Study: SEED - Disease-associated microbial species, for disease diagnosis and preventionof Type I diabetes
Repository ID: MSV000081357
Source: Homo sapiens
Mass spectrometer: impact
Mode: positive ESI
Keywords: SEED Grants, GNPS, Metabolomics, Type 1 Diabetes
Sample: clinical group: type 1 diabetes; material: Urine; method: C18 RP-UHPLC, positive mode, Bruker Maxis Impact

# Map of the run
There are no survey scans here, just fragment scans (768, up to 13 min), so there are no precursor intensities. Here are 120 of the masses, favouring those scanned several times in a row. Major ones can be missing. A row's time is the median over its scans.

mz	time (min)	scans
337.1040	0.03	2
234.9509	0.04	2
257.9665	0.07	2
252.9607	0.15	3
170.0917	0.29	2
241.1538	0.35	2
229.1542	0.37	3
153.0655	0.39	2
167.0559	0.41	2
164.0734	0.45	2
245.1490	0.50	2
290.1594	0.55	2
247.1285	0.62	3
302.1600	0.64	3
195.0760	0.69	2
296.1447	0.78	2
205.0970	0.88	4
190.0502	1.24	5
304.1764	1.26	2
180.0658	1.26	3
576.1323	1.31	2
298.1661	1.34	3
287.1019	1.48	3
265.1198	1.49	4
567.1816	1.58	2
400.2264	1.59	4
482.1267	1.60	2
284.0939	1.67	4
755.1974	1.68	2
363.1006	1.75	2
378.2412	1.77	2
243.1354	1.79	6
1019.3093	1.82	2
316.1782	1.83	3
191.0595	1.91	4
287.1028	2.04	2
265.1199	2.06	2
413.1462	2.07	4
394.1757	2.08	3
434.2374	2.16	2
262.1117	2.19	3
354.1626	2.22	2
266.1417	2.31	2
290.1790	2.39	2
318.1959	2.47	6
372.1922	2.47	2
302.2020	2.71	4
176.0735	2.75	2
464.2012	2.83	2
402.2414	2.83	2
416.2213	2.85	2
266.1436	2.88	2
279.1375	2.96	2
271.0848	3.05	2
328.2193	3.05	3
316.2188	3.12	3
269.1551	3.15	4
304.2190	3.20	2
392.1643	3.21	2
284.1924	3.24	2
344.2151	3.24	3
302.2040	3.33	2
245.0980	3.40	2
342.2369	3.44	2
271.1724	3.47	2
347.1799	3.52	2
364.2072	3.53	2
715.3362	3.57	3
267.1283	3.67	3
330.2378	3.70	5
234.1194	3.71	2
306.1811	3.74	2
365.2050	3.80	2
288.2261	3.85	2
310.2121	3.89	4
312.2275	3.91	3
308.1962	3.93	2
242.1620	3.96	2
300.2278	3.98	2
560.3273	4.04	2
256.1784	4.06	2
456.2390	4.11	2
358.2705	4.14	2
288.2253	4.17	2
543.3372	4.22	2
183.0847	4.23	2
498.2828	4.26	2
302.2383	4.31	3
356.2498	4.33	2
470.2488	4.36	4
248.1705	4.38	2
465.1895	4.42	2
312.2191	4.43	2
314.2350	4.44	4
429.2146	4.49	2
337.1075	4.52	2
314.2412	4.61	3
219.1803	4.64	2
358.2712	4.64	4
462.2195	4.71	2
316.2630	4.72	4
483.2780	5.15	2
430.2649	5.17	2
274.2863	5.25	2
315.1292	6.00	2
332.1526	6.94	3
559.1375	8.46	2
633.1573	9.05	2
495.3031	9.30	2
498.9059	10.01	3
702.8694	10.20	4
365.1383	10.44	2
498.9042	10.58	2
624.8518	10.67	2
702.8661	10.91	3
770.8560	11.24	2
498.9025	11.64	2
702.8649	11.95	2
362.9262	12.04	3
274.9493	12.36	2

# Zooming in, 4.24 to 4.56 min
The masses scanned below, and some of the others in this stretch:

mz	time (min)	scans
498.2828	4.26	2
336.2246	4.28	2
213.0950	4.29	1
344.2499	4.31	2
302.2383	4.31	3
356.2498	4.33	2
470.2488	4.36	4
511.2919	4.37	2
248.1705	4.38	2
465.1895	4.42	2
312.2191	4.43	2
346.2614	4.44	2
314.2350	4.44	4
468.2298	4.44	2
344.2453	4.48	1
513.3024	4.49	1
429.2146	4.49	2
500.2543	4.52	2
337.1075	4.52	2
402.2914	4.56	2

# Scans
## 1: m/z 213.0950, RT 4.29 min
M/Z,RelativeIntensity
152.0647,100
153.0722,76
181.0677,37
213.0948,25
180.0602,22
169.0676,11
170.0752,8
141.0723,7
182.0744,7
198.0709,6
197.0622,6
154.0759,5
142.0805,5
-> Losses from the precursor: CH4O to 181.0677, C2H4O2 to 153.0722. Ranked ion formulas (unconfirmed): C11H17O2S+ 0.76. Under C11H17O2S+: assigned product ions: 197.0622 C10H13O2S+, 181.0677 C10H13OS+, 169.0676 C9H13OS+, 153.0722 C9H13S+, 141.0723 C8H13S+.

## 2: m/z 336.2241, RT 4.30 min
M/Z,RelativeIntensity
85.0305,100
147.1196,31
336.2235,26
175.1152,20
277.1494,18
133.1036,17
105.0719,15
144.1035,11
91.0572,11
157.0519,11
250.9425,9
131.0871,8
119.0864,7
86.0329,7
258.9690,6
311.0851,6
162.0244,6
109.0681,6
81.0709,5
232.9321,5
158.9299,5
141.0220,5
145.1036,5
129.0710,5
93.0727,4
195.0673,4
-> Losses from the precursor: C3H9N to 277.1494. Small ions: 81.0709 C6H9+.

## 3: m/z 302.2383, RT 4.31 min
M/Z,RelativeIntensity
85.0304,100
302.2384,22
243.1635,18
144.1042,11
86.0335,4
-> Losses from the precursor: C3H9N to 243.1635. Small ions: 85.0304 C4H5O2+.

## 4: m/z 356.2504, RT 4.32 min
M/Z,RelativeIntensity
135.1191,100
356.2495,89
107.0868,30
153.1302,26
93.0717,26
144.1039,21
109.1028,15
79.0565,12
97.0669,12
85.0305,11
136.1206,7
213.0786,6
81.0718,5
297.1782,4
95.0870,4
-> Small ions: 144.1039 C7H14NO2+, 109.1028 C8H13+, 107.0868 C8H11+, 93.0717 C7H9+, 81.0718 C6H9+.

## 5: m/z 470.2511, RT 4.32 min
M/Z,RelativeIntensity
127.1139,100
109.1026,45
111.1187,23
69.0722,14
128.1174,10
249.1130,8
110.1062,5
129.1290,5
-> Small ions: 111.1187 C8H15+, 109.1026 C8H13+.

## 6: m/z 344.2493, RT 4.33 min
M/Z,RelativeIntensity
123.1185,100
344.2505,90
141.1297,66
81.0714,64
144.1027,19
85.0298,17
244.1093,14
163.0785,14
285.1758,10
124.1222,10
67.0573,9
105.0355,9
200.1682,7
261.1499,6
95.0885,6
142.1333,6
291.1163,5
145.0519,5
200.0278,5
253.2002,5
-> Losses from the precursor: C3H9N to 285.1758. Small ions: 123.1185 C9H15+, 85.0298 C4H5O2+, 81.0714 C6H9+.

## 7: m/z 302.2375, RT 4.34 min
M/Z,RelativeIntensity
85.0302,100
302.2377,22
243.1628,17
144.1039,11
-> Losses from the precursor: C3H9N to 243.1628. Small ions: 144.1039 C7H14NO2+, 85.0302 C4H5O2+.

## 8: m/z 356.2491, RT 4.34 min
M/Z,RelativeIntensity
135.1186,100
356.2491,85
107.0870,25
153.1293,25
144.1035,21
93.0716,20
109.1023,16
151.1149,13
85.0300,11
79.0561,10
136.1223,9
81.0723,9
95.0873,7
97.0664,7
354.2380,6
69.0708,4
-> Small ions: 153.1293 C10H17O+, 135.1186 C10H15+, 109.1023 C8H13+, 107.0870 C8H11+, 95.0873 C7H11+, 93.0716 C7H9+, 85.0300 C4H5O2+, 79.0561 C6H7+.

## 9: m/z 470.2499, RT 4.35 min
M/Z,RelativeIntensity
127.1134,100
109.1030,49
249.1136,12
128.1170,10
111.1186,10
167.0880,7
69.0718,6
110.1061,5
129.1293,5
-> Tentative composition C20H41NO9P+. This spectrum alone may not be enough to confirm it. Estimated probability 0.55.
Annotated peaks: 249.1136 C14H17O4+; 129.1293 C8H17O+; 127.1134 C8H15O+; 111.1186 C8H15+; 109.1030 C8H13+; 69.0718 C5H9+

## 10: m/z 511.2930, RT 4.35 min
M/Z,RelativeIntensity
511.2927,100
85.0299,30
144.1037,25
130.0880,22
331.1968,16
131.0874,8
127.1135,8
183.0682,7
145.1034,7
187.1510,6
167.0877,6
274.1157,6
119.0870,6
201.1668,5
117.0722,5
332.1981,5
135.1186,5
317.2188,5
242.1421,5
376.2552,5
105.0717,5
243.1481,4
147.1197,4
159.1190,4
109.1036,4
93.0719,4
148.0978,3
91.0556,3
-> Small ions: 144.1037 C7H14NO2+, 135.1186 C10H15+, 130.0880 C6H12NO2+, 127.1135 C8H15O+, 85.0299 C4H5O2+.

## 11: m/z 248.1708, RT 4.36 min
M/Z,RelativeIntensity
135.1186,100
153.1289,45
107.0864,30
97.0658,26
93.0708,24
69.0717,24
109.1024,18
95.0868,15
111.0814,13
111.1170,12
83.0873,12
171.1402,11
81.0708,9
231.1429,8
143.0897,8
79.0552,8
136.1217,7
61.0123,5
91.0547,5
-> Tentative composition C12H26NO2S+. A better scan would help confirm this. Estimated probability 0.80.
Annotated peaks: 231.1429 C12H23O2S+ (NH3 lost); 171.1402 C10H19O2+ (C2H7NS lost); 153.1289 C10H17O+; 143.0897 C8H15S+ (C4H11NO2 lost); 135.1186 C10H15+; 111.1170 C8H15+ (C4H11NO2S lost); 111.0814 C7H11O+; 109.1024 C8H13+; 107.0864 C8H11+; 97.0658 C6H9O+; 95.0868 C7H11+; 93.0708 C7H9+; 91.0547 C7H7+; 83.0873 C6H11+ (C6H15NO2S lost); 81.0708 C6H9+; 79.0552 C6H7+; 69.0717 C5H9+ (C7H17NO2S lost); 61.0123 C2H5S+ (C10H21NO2 lost)

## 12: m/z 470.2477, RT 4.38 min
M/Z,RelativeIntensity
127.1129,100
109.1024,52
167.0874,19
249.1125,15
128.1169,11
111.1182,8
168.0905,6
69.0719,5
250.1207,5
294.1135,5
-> Tentative composition C20H41NO9P+. This spectrum alone may not be enough to confirm it. Estimated probability 0.66.
Annotated peaks: 294.1135 C11H21NO6P+ (C9H20O3 lost); 249.1125 C14H17O4+; 167.0874 C13H11+; 127.1129 C8H15O+; 111.1182 C8H15+; 109.1024 C8H13+; 69.0719 C5H9+

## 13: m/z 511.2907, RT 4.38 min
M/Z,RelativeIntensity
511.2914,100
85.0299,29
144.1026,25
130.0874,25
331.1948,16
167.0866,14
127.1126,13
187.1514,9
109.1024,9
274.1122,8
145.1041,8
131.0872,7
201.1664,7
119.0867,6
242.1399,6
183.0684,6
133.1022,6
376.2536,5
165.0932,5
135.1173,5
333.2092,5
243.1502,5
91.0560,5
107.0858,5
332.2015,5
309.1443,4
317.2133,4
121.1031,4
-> Tentative composition C27H43O9+. This spectrum alone may not be enough to confirm it.

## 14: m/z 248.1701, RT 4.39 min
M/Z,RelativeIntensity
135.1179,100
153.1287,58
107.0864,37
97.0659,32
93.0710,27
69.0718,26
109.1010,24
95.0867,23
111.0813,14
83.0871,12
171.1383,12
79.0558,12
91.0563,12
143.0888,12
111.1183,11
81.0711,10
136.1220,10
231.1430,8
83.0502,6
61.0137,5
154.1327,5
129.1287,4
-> Tentative composition C12H26NO2S+. A better scan would help confirm this. Estimated probability 0.69.
Annotated peaks: 231.1430 C12H23O2S+ (NH3 lost); 171.1383 C10H19O2+ (C2H7NS lost); 153.1287 C10H17O+; 143.0888 C8H15S+ (C4H11NO2 lost); 135.1179 C10H15+; 129.1287 C8H17O+ (C4H9NOS lost); 111.1183 C8H15+ (C4H11NO2S lost); 111.0813 C7H11O+; 109.1010 C8H13+; 107.0864 C8H11+; 97.0659 C6H9O+; 95.0867 C7H11+; 93.0710 C7H9+; 91.0563 C4H11S+ (C8H15NO2 lost); 83.0871 C6H11+ (C6H15NO2S lost); 83.0502 C5H7O+; 81.0711 C6H9+; 79.0558 C6H7+; 69.0718 C5H9+ (C7H17NO2S lost)

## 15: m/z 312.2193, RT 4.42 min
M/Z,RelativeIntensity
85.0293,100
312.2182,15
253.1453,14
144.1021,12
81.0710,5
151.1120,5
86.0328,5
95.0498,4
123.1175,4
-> Tentatively the lipid CAR 10:2 (C17H29NO4, [M+H]+). Estimated probability 0.51.
Annotated peaks: 312.2182 C17H30NO4+ precursor; 253.1453 C14H21O4+ (C3H9N lost); 151.1120 C10H15O+ (C7H15NO3 lost); 144.1021 C7H14NO2+ (C10H16O2 lost); 123.1175 C9H15+ (C8H15NO4 lost); 95.0498 C6H7O+; 85.0293 C4H5O2+; 81.0710 C6H9+

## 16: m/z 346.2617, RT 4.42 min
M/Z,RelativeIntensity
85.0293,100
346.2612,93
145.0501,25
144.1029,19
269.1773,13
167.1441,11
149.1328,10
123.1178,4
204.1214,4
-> Likely the lipid CAR 11:0;O (C18H35NO5, [M+H]+). Estimated probability 0.80.
Annotated peaks: 346.2612 C18H36NO5+ precursor; 269.1773 C15H25O4+; 204.1214 C9H18NO4+ (C9H18O lost); 167.1441 C11H19O+ (C7H17NO4 lost); 149.1328 C11H17+; 145.0501 C6H9O4+; 144.1029 C7H14NO2+; 123.1178 C9H15+; 85.0293 C4H5O2+

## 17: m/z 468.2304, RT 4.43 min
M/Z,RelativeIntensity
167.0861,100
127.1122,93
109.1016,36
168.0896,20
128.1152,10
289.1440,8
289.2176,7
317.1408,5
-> Ranked ion formulas (unconfirmed): C26H34N3O3S+ 0.11.

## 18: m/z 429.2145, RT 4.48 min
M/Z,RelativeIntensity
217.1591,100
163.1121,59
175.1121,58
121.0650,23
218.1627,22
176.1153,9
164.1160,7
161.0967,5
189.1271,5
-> C21H33O9+; most likely C21H32O9 as [M+H]+. No structure assigned. Estimated probability 0.86.
Annotated peaks: 217.1591 C15H21O+; 189.1271 C13H17O+; 175.1121 C12H15O+; 163.1121 C11H15O+; 161.0967 C11H13O+; 121.0650 C8H9O+

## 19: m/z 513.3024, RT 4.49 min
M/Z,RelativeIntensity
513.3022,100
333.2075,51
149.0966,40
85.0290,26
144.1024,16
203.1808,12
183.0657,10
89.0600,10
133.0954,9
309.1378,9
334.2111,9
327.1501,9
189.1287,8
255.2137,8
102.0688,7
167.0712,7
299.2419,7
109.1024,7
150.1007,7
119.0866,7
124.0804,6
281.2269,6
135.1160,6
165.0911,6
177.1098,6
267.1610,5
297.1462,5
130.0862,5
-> Small ions: 133.0954 C5H13N2O2+, 109.1024 C8H13+, 89.0600 C4H9O2+, 85.0290 C4H5O2+.

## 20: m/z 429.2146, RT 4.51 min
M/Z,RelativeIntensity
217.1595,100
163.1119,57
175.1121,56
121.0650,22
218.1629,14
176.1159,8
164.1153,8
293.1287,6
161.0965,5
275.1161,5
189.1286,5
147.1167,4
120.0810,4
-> C21H33O9+; most likely C21H32O9 as [M+H]+. No structure assigned. Estimated probability 0.85.
Annotated peaks: 275.1161 C12H19O7+ (C9H14O2 lost); 217.1595 C15H21O+; 189.1286 C13H17O+; 175.1121 C12H15O+; 163.1119 C11H15O+; 161.0965 C11H13O+; 147.1167 C11H15+; 121.0650 C8H9O+

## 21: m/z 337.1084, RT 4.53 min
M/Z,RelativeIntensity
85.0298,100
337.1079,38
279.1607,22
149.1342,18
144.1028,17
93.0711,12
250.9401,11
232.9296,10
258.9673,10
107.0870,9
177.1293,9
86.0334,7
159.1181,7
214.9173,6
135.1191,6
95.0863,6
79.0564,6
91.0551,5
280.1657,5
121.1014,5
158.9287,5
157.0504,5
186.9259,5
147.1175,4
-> Tentative composition C18H18NaO5+. Another ion of the same compound would help confirm this. Estimated probability 0.52.
Annotated peaks: 337.1079 C18H18NaO5+ precursor; 159.1181 C12H15+ (C6H3NaO5 lost); 157.0504 C7H9O4+ (C11H9NaO lost); 147.1175 C11H15+ (C7H3NaO5 lost); 121.1014 C9H13+; 107.0870 C8H11+; 95.0863 C7H11+; 93.0711 C7H9+; 91.0551 C7H7+; 85.0298 C4H5O2+

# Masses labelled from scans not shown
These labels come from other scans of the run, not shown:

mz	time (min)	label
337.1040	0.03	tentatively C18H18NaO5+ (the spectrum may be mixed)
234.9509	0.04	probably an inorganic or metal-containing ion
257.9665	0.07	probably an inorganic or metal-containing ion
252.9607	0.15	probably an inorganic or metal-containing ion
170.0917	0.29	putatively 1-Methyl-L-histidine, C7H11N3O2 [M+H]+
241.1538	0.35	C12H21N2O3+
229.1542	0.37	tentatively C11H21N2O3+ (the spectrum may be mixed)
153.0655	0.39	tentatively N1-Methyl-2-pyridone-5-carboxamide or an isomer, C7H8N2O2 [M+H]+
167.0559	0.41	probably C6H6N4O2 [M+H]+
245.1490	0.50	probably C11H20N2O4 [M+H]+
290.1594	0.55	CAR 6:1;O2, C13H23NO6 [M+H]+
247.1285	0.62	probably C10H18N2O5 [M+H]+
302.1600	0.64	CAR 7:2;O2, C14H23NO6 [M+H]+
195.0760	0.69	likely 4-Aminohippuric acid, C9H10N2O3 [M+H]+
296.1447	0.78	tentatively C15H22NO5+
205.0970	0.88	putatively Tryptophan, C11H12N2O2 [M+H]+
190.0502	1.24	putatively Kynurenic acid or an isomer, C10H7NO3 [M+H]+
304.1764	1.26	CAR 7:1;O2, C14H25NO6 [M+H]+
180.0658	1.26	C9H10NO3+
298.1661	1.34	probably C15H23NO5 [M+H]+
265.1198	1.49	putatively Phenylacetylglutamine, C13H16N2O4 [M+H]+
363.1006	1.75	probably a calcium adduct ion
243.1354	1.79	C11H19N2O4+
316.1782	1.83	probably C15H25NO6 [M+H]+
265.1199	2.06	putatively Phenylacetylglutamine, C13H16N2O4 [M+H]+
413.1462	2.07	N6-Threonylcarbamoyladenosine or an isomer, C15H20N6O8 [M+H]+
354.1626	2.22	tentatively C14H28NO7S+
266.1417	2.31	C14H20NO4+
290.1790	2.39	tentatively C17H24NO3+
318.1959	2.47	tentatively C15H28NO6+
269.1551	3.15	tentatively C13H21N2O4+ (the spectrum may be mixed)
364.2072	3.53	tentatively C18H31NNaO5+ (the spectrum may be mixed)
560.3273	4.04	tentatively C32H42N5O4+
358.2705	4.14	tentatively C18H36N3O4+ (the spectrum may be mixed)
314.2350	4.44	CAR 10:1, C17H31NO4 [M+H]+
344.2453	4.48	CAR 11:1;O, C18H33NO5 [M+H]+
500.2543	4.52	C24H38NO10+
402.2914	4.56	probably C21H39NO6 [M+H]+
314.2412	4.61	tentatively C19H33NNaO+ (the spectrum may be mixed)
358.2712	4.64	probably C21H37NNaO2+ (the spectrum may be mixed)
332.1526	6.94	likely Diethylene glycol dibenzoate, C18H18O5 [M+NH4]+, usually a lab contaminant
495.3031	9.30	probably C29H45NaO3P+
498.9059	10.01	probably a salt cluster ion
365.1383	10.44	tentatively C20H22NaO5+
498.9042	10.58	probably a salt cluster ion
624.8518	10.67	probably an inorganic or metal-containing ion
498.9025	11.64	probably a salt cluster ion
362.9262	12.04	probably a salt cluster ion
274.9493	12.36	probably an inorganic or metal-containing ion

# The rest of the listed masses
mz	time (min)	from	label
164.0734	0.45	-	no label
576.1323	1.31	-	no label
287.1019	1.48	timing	probably [M+Na]+ of the molecule that gives 265.1198 (putatively Phenylacetylglutamine)
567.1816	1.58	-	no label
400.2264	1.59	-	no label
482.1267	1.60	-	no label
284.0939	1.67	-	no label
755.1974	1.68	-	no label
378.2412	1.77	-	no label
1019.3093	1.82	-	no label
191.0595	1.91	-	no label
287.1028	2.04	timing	probably [M+Na]+ of the molecule that gives 265.1199 (putatively Phenylacetylglutamine)
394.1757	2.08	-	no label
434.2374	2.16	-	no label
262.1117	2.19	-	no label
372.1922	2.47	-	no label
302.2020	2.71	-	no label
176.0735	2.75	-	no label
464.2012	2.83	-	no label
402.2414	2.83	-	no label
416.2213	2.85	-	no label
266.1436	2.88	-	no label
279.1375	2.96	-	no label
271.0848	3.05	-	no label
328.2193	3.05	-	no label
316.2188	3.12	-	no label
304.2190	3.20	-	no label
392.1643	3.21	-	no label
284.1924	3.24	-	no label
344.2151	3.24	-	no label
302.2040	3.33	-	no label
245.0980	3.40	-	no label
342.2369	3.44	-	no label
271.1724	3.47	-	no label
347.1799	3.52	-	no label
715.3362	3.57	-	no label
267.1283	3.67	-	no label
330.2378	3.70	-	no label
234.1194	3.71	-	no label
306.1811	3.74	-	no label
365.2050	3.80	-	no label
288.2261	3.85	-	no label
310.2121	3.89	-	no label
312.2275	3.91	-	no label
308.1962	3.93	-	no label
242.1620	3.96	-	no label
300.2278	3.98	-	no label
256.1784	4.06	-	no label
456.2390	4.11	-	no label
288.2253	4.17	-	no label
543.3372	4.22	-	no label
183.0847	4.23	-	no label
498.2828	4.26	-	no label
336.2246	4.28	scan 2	no label
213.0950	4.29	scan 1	no label
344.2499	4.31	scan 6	no label
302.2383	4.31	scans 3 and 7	no label
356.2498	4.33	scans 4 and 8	no label
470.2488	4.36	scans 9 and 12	tentatively C20H41NO9P+
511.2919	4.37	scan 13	tentatively C27H43O9+
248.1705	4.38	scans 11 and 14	tentatively C12H26NO2S+
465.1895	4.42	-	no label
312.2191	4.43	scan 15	tentatively CAR 10:2, C17H29NO4 [M+H]+
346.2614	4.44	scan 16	likely CAR 11:0;O, C18H35NO5 [M+H]+
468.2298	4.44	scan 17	no label
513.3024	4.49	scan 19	no label
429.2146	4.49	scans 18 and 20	probably C21H32O9 [M+H]+
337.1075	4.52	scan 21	tentatively C18H18NaO5+
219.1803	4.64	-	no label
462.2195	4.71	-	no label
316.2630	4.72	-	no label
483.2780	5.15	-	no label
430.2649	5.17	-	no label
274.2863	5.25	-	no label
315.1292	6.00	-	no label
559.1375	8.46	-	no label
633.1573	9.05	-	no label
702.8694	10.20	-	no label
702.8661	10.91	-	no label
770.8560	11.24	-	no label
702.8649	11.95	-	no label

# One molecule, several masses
- At 1.49 min, 2 masses probably come from one molecule, putatively Phenylacetylglutamine (C13H16N2O4): 265.1198 [M+H]+ and 287.1019 [M+Na]+.
- At 2.06 min, 2 masses probably come from one molecule, putatively Phenylacetylglutamine (C13H16N2O4): 265.1199 [M+H]+ and 287.1028 [M+Na]+.